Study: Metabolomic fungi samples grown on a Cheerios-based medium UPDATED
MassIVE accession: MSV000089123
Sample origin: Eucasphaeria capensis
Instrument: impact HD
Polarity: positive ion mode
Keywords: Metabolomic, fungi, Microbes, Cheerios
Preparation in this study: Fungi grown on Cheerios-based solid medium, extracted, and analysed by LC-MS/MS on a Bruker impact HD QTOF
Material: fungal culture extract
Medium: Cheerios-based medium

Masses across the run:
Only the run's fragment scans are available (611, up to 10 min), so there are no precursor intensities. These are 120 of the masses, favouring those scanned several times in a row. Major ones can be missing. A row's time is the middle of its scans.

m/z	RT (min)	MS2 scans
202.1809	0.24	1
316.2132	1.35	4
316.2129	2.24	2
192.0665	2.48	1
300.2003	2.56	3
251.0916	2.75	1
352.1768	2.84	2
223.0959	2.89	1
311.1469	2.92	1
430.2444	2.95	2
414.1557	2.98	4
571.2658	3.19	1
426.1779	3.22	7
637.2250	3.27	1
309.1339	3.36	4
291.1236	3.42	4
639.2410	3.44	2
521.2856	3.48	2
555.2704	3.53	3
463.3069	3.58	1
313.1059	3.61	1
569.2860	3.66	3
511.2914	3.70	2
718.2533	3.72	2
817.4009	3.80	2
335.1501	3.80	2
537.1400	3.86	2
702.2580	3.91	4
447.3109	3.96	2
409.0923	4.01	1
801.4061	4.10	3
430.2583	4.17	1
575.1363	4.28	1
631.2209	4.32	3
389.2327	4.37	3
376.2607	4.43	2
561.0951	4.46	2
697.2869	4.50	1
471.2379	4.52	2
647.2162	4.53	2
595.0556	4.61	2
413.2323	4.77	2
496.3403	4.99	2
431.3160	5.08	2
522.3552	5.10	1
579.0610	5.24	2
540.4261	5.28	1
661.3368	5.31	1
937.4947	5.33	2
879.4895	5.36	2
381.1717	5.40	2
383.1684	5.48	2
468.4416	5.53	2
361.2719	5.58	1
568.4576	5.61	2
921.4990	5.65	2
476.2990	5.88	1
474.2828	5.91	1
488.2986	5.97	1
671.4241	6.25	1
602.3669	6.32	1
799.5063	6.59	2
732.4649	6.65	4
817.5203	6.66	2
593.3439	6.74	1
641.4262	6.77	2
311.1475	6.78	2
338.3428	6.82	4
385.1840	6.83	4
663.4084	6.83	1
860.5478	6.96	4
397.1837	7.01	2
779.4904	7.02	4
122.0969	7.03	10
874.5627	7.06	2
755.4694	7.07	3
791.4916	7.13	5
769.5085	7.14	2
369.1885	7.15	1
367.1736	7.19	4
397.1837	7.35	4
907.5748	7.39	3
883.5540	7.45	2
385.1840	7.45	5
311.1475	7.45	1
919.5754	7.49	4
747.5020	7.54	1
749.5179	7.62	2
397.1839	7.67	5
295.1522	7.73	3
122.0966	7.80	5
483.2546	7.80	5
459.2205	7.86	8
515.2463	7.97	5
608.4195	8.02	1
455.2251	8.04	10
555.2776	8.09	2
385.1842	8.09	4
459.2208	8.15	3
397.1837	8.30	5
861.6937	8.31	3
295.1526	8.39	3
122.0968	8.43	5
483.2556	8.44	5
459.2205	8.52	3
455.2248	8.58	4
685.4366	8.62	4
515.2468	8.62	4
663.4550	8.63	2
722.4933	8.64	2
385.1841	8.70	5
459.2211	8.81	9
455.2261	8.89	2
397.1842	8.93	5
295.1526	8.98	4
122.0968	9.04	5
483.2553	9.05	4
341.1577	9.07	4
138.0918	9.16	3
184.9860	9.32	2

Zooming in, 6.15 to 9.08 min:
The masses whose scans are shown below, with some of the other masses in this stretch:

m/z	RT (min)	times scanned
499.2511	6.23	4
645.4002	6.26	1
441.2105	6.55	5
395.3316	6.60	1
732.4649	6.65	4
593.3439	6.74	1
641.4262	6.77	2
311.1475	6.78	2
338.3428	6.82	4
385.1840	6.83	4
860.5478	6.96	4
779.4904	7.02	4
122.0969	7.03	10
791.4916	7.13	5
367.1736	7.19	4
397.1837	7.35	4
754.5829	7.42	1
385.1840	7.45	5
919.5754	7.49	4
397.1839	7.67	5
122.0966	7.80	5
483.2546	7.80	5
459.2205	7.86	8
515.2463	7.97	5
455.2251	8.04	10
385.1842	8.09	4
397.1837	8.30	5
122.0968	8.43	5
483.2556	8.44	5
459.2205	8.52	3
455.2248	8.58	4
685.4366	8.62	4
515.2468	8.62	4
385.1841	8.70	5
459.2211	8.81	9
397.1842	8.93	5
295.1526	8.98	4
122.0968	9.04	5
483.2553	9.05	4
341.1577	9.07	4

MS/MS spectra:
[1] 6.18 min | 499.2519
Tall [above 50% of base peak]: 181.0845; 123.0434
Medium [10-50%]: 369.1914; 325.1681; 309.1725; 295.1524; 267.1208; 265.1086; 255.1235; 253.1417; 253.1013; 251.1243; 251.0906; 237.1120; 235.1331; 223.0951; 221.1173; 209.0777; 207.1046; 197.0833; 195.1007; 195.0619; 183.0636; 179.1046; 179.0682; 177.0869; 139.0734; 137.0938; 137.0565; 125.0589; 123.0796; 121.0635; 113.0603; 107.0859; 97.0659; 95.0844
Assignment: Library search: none. No formula scored well. Low-mass fragments fit 107.0859 C8H11+, 97.0659 C6H9O+.

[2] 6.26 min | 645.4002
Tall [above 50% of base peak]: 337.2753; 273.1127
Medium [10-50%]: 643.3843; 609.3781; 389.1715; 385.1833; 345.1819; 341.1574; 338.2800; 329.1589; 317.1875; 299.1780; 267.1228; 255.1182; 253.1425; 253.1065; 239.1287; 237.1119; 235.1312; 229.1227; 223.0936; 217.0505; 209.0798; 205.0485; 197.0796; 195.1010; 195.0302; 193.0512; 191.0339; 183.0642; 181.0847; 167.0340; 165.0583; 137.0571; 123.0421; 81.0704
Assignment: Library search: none. Candidate ion formulas, none certain: C35H58NaO9+, score 0.10. Losses from the precursor: 2 H2O to 609.3781. Low-mass fragments fit 81.0704 C6H9+.

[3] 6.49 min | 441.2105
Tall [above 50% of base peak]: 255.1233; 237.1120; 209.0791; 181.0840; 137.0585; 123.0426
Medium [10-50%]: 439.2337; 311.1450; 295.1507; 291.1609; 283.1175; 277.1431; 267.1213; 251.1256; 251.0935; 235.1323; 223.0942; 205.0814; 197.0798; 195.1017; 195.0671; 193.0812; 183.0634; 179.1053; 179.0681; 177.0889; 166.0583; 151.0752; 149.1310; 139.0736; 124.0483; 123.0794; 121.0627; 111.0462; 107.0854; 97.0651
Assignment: Ion C20H34NaO9+, likely [M+Na]+ of C20H34O9; structure open. A better scan would help confirm this. Confidence 0.80.
Fragment ions: 97.0651 C6H9O+ | 107.0854 C8H11+ | 121.0627 C6H10NaO+ | 123.0794 C6H12NaO+ | 139.0736 C6H12NaO2+ | 151.0752 C9H11O2+ | 177.0889 C9H14NaO2+ | 179.0681 C8H12NaO3+ | 179.1053 C9H16NaO2+ | 181.0840 C8H14NaO3+ | 183.0634 C7H12NaO4+ | 195.0671 C10H11O4+ | 195.1017 C11H15O3+ | 197.0798 C8H14NaO4+ | 223.0942 C10H16NaO4+ | 251.1256 C12H20NaO4+ | 267.1213 C12H20NaO5+ | 277.1431 C14H22NaO4+ | 291.1609 C17H23O4+ | 295.1507 C14H24NaO5+

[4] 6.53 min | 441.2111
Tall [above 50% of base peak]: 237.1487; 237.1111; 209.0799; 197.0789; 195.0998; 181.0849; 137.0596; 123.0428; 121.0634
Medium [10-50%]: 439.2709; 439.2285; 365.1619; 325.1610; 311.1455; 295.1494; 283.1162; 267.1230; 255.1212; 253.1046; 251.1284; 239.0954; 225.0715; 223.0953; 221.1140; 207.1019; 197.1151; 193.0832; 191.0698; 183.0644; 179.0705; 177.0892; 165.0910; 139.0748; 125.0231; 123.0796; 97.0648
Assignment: Ion C20H34NaO9+, likely [M+Na]+ of C20H34O9; structure open. A better scan would help confirm this. Confidence 0.75.
Fragment ions: 97.0648 C6H9O+ | 121.0634 C6H10NaO+ | 123.0796 C6H12NaO+ | 125.0231 C6H5O3+ | 139.0748 C8H11O2+ | 165.0910 C10H13O2+ | 177.0892 C9H14NaO2+ | 179.0705 C10H11O3+ | 181.0849 C8H14NaO3+ | 183.0644 C7H12NaO4+ | 193.0832 C9H14NaO3+ | 195.0998 C9H16NaO3+ | 197.0789 C8H14NaO4+ | 197.1151 C9H18NaO3+ | 207.1019 C12H15O3+ | 221.1140 C11H18NaO3+ | 223.0953 C10H16NaO4+ | 237.1111 C11H18NaO4+ | 251.1284 C14H19O4+ | 253.1046 C11H18NaO5+ | 255.1212 C11H20NaO5+ | 283.1162 C12H20NaO6+ | 311.1455 C14H24NaO6+ | 325.1610 C15H26NaO6+

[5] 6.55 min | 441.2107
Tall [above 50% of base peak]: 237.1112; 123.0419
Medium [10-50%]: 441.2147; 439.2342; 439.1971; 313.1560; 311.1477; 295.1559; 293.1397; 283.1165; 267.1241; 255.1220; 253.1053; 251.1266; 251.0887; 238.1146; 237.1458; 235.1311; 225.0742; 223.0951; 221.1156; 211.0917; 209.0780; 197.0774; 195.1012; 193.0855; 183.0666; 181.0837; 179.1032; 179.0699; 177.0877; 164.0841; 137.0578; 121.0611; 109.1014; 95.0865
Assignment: Ion C20H34NaO9+, likely [M+Na]+ of C20H34O9; structure open. A better scan would help confirm this. Confidence 0.77.
Fragment ions: 95.0865 C7H11+ | 109.1014 C8H13+ | 164.0841 C10H12O2+• | 181.0837 C8H14NaO3+ | 183.0666 C9H11O4+ | 221.1156 C11H18NaO3+ | 223.0951 C10H16NaO4+ | 225.0742 C9H14NaO5+ | 235.1311 C12H20NaO3+ | 237.1458 C12H22NaO3+ | 251.0887 C11H16NaO5+ | 251.1266 C12H20NaO4+ | 253.1053 C11H18NaO5+ | 267.1241 C14H19O5+ | 295.1559 C16H23O5+ | 441.2147 precursor

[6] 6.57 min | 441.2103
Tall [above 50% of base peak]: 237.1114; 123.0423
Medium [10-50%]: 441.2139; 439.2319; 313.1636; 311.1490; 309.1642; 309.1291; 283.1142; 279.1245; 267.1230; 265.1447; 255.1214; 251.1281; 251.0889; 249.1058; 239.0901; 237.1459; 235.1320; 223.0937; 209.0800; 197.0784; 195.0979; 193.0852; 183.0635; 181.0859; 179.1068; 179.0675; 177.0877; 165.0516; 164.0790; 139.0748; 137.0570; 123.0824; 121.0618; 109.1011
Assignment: Ion C20H34NaO9+, likely [M+Na]+ of C20H34O9; structure open. A better scan would help confirm this. Confidence 0.77.
Fragment ions: 109.1011 C8H13+ | 121.0618 C6H10NaO+ | 139.0748 C8H11O2+ | 165.0516 C7H10NaO3+ | 179.0675 C8H12NaO3+ | 179.1068 C11H15O2+ | 181.0859 C10H13O3+ | 183.0635 C7H12NaO4+ | 197.0784 C8H14NaO4+ | 223.0937 C10H16NaO4+ | 237.1459 C12H22NaO3+ | 239.0901 C10H16NaO5+ | 251.0889 C11H16NaO5+ | 255.1214 C11H20NaO5+ | 265.1447 C15H21O4+ | 283.1142 C12H20NaO6+ | 441.2139 precursor

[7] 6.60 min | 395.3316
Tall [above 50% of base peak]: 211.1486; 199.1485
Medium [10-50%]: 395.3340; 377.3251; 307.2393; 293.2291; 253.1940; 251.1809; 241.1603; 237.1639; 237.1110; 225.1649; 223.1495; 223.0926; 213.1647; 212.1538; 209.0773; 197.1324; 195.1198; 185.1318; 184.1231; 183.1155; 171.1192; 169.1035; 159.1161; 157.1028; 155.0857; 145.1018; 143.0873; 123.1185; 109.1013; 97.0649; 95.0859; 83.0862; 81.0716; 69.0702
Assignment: The ion is C28H43O+. Confidence 1.00. Likely class: Steroids and steroid derivatives.
Fragment ions: 69.0702 C5H9+ | 83.0862 C6H11+ | 95.0859 C7H11+ | 97.0649 C6H9O+ | 109.1013 C8H13+ | 123.1185 C9H15+ | 143.0873 C11H11+ | 145.1018 C11H13+ | 155.0857 C12H11+ | 157.1028 C12H13+ | 185.1318 C14H17+ | 197.1324 C15H17+ | 199.1485 C15H19+ | 211.1486 C16H19+ | 213.1647 C16H21+ | 223.1495 C17H19+ | 225.1649 C17H21+ | 237.1639 C18H21+ | 241.1603 C17H21O+ | 251.1809 C19H23+ | 293.2291 C22H29+ | 395.3340 precursor
Structure candidates, most likely first: Cerevisterol, CC(C)C(C)C=CC(C)C1CCC2C3=CC(O)C4(O)CC(O)CCC4(C)C3CCC21C as [M+H-2H2O]+: 0.16 | ergosta-5,7,22,24(28)-tetraen-3beta-ol, C=C(C=CC(C)C1CCC2C3=CC=C4CC(O)CCC4(C)C3CCC21C)C(C)C as [M+H]+: 0.14 | 2beta,3beta,12alpha-trihydroxyergosta-7,22-diene, CC(C)C(C)C=CC(C)C1CCC2C3=CCC4CC(O)C(O)CC4(C)C3CC(O)C21C as [M+H-2H2O]+: 0.06 | something else: 0.64

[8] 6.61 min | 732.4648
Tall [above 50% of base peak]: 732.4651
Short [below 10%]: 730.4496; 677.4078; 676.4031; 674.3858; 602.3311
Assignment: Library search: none. Candidate ion formulas, none certain: C41H67NO8P+, score 0.09. Losses from the precursor: C4H8 to 676.4031.

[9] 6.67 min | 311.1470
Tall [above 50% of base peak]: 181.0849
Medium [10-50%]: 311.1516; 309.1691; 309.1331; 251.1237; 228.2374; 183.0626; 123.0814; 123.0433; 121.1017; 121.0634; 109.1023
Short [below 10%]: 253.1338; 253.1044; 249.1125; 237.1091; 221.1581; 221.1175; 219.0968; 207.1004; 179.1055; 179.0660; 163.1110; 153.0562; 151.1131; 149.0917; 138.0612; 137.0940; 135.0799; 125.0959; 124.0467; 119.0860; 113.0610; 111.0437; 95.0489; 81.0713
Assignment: Best ion formula, uncertain: C14H24NaO6+. Confidence 0.72.
Fragment ions: 81.0713 C6H9+ | 95.0489 C6H7O+ | 109.1023 C8H13+ | 111.0437 C6H7O2+ | 113.0610 C6H9O2+ | 119.0860 C9H11+ | 121.0634 C6H10NaO+ | 121.1017 C9H13+ | 123.0814 C8H11O+ | 125.0959 C8H13O+ | 135.0799 C9H11O+ | 137.0940 C7H14NaO+ | 151.1131 C10H15O+ | 153.0562 C8H9O3+ | 163.1110 C9H16NaO+ | 179.1055 C9H16NaO2+ | 181.0849 C8H14NaO3+ | 183.0626 C7H12NaO4+ | 207.1004 C10H16NaO3+ | 221.1175 C13H17O3+ | 237.1091 C11H18NaO4+ loss of C3H6O2 | 253.1044 C11H18NaO5+ loss of C3H6O

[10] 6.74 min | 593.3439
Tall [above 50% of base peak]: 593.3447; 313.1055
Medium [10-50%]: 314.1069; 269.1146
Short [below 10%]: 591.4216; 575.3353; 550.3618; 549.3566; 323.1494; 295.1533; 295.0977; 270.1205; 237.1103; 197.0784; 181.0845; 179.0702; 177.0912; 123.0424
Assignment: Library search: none. Candidate ion formulas, none certain: C34H50NaO7+, score 0.09.

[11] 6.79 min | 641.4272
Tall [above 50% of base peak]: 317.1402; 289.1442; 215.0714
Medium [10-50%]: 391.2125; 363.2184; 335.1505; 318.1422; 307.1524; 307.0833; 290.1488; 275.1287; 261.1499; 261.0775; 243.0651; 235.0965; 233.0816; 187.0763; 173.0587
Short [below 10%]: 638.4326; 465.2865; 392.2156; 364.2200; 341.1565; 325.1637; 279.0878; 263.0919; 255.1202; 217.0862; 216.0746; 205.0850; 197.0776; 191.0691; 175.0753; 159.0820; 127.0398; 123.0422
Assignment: Best ion formula, uncertain: C35H61O10+. This ion alone may not settle the call. Confidence 0.69.
Fragment ions: 127.0398 C6H7O3+ | 159.0820 C11H11O+ | 175.0753 C11H11O2+ | 187.0763 C12H11O2+ | 215.0714 C13H11O3+ | 217.0862 C13H13O3+ | 233.0816 C13H13O4+ | 235.0965 C13H15O4+ | 243.0651 C14H11O4+ | 261.0775 C14H13O5+ | 261.1499 C16H21O3+ | 263.0919 C14H15O5+ | 275.1287 C16H19O4+ | 279.0878 C14H15O6+ | 289.1442 C17H21O4+ | 307.0833 C15H15O7+ | 317.1402 C18H21O5+ | 325.1637 C17H25O6+ | 335.1505 C18H23O6+ | 341.1565 C24H21O2+ | 363.2184 C21H31O5+ | 465.2865 C26H41O7+

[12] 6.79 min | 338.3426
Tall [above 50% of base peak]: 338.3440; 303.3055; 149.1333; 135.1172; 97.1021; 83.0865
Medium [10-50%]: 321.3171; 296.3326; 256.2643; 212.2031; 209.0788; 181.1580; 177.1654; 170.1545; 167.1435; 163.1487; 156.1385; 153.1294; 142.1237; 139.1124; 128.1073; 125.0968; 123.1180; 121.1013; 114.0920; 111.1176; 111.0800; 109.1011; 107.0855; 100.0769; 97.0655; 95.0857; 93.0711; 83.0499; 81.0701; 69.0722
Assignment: Ion C22H44NO+, likely [M+H]+ of C22H43NO; structure open. Confidence 0.94. Likely class: Fatty Acyls.
Fragment ions: 81.0701 C6H9+ | 83.0499 C5H7O+ | 83.0865 C6H11+ | 93.0711 C7H9+ | 95.0857 C7H11+ | 97.0655 C6H9O+ | 97.1021 C7H13+ | 100.0769 C5H10NO+ | 107.0855 C8H11+ | 109.1011 C8H13+ | 111.0800 C7H11O+ | 111.1176 C8H15+ | 114.0920 C6H12NO+ | 121.1013 C9H13+ | 123.1180 C9H15+ | 125.0968 C8H13O+ | 128.1073 C7H14NO+ | 135.1172 C10H15+ | 139.1124 C9H15O+ | 142.1237 C8H16NO+ | 149.1333 C11H17+ | 156.1385 C9H18NO+ | 163.1487 C12H19+ | 167.1435 C11H19O+ | 170.1545 C10H20NO+ | 177.1654 C13H21+ | 181.1580 C12H21O+ | 212.2031 C13H26NO+ | 256.2643 C16H34NO+ loss of C6H10 | 296.3326 C20H42N+ loss of C2H2O | 303.3055 C22H39+ loss of H2O + NH3 | 321.3171 C22H41O+ loss of NH3 | 338.3440 precursor

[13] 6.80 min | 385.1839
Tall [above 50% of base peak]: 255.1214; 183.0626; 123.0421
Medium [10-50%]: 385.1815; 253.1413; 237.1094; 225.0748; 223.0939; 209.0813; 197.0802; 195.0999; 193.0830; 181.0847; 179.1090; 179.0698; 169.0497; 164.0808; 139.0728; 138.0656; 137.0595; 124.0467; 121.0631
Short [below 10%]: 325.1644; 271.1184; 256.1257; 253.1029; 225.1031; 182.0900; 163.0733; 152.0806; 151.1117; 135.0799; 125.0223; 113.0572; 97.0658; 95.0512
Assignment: Best ion formula, uncertain: C17H30NaO8+. Confidence 0.60.
Fragment ions: 97.0658 C6H9O+ | 113.0572 C4H10NaO2+ | 121.0631 C6H10NaO+ | 125.0223 C4H6NaO3+ | 135.0799 C9H11O+ | 139.0728 C6H12NaO2+ | 151.1117 C10H15O+ | 163.0733 C8H12NaO2+ | 169.0497 C8H9O4+ | 181.0847 C8H14NaO3+ | 183.0626 C7H12NaO4+ | 193.0830 C9H14NaO3+ | 195.0999 C9H16NaO3+ | 223.0939 C10H16NaO4+ | 225.0748 C9H14NaO5+ | 237.1094 C11H18NaO4+ | 253.1413 C12H22NaO4+ | 255.1214 C11H20NaO5+ | 325.1644 C15H26NaO6+ loss of C2H4O2 | 385.1815 precursor

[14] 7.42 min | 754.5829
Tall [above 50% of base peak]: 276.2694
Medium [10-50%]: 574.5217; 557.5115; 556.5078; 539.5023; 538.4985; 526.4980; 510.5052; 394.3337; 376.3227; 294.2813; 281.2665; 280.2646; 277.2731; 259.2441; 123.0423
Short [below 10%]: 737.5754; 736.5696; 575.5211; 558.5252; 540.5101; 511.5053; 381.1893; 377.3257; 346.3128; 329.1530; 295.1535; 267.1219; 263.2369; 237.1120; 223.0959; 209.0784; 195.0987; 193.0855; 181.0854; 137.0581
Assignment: Ion C43H80NO9+, likely [M+H]+ of C43H79NO9; structure open. Confidence 0.97.
Fragment ions: 181.0854 C10H13O3+ | 193.0855 C11H13O3+ | 223.0959 C12H15O4+ | 237.1120 C13H17O4+ | 259.2441 C19H31+ | 263.2369 C18H31O+ | 267.1219 C14H19O5+ | 276.2694 C19H34N+ | 280.2646 C18H34NO+ | 294.2813 C19H36NO+ | 295.1535 C16H23O5+ | 329.1530 C23H21O2+ | 346.3128 C23H40NO+ | 376.3227 C24H42NO2+ | 394.3337 C24H44NO3+ | 510.5052 C36H64N+ | 526.4980 C36H64NO+ | 558.5252 C37H68NO2+ | 574.5217 C37H68NO3+ | 575.5211 C41H67O+ | 736.5696 C43H78NO8+ loss of H2O

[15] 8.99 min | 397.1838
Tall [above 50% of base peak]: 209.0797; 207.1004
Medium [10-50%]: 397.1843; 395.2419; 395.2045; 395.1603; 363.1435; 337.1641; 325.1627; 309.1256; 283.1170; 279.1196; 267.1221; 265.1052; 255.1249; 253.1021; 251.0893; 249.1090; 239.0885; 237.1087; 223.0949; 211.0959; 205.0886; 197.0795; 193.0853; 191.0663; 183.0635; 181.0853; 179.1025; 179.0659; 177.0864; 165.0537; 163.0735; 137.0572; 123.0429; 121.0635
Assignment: Best ion formula, uncertain: C20H29O8+. A better scan would help confirm this.

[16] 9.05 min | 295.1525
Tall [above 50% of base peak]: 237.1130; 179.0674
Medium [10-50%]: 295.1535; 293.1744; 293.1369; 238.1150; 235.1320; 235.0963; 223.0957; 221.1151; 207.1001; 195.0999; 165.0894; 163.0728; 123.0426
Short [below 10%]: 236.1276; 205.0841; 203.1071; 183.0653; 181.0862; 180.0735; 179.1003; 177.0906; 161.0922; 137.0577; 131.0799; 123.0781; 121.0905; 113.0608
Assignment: Best ion formula, uncertain: C14H24NaO5+. Confidence 0.80.
Fragment ions: 113.0608 C6H9O2+ | 123.0781 C6H12NaO+ | 163.0728 C8H12NaO2+ | 165.0894 C8H14NaO2+ | 179.0674 C8H12NaO3+ | 181.0862 C10H13O3+ | 183.0653 C9H11O4+ | 195.0999 C9H16NaO3+ | 203.1071 C13H15O2+ | 205.0841 C10H14NaO3+ loss of C4H10O2 | 207.1001 C10H16NaO3+ loss of C4H8O2 | 221.1151 C11H18NaO3+ loss of C3H6O2 | 235.0963 C11H16NaO4+ loss of C3H8O | 235.1320 C12H20NaO3+ loss of C2H4O2 | 295.1535 precursor
Structure candidates for C14H24O5 [M+Na]+, most likely first: 1,2-bis[(4S)-2,2-dimethyl-1,3-dioxolan-4-yl]but-3-en-2-ol, C=CC(O)(CC1COC(C)(C)O1)C1COC(C)(C)O1: 0.16 | something else: 0.84

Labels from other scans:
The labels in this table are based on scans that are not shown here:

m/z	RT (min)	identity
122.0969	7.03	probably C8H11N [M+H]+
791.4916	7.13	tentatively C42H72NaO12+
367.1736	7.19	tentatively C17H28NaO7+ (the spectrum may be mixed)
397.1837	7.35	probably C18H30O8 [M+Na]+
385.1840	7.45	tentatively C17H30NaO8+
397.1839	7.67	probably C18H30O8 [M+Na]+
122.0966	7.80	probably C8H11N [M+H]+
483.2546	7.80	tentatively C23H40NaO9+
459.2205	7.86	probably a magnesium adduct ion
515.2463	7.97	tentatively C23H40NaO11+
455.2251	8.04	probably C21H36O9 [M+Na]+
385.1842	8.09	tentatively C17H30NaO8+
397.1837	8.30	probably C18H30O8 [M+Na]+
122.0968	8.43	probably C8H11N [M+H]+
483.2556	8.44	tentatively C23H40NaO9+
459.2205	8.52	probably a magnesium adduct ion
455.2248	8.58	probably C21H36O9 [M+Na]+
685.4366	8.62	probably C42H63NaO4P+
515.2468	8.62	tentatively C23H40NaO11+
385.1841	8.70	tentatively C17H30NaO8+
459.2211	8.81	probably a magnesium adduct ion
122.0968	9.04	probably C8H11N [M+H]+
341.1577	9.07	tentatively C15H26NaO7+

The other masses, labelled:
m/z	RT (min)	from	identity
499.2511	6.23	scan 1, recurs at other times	unknown (perhaps background, or a peak's tail)
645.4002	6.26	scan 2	unknown
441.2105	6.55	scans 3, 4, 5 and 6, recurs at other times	probably C20H34O9 [M+Na]+ (perhaps background, or a peak's tail)
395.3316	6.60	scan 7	C28H43O+
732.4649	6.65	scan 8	unknown
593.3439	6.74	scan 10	unknown
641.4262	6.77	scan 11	tentatively C35H61O10+
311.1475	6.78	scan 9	tentatively C14H24NaO6+
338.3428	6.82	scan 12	probably C22H43NO [M+H]+
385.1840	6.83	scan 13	tentatively C17H30NaO8+
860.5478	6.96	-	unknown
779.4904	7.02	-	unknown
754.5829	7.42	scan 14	probably C43H79NO9 [M+H]+
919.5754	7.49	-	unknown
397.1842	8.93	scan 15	tentatively C20H29O8+
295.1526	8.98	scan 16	tentatively C14H24NaO5+
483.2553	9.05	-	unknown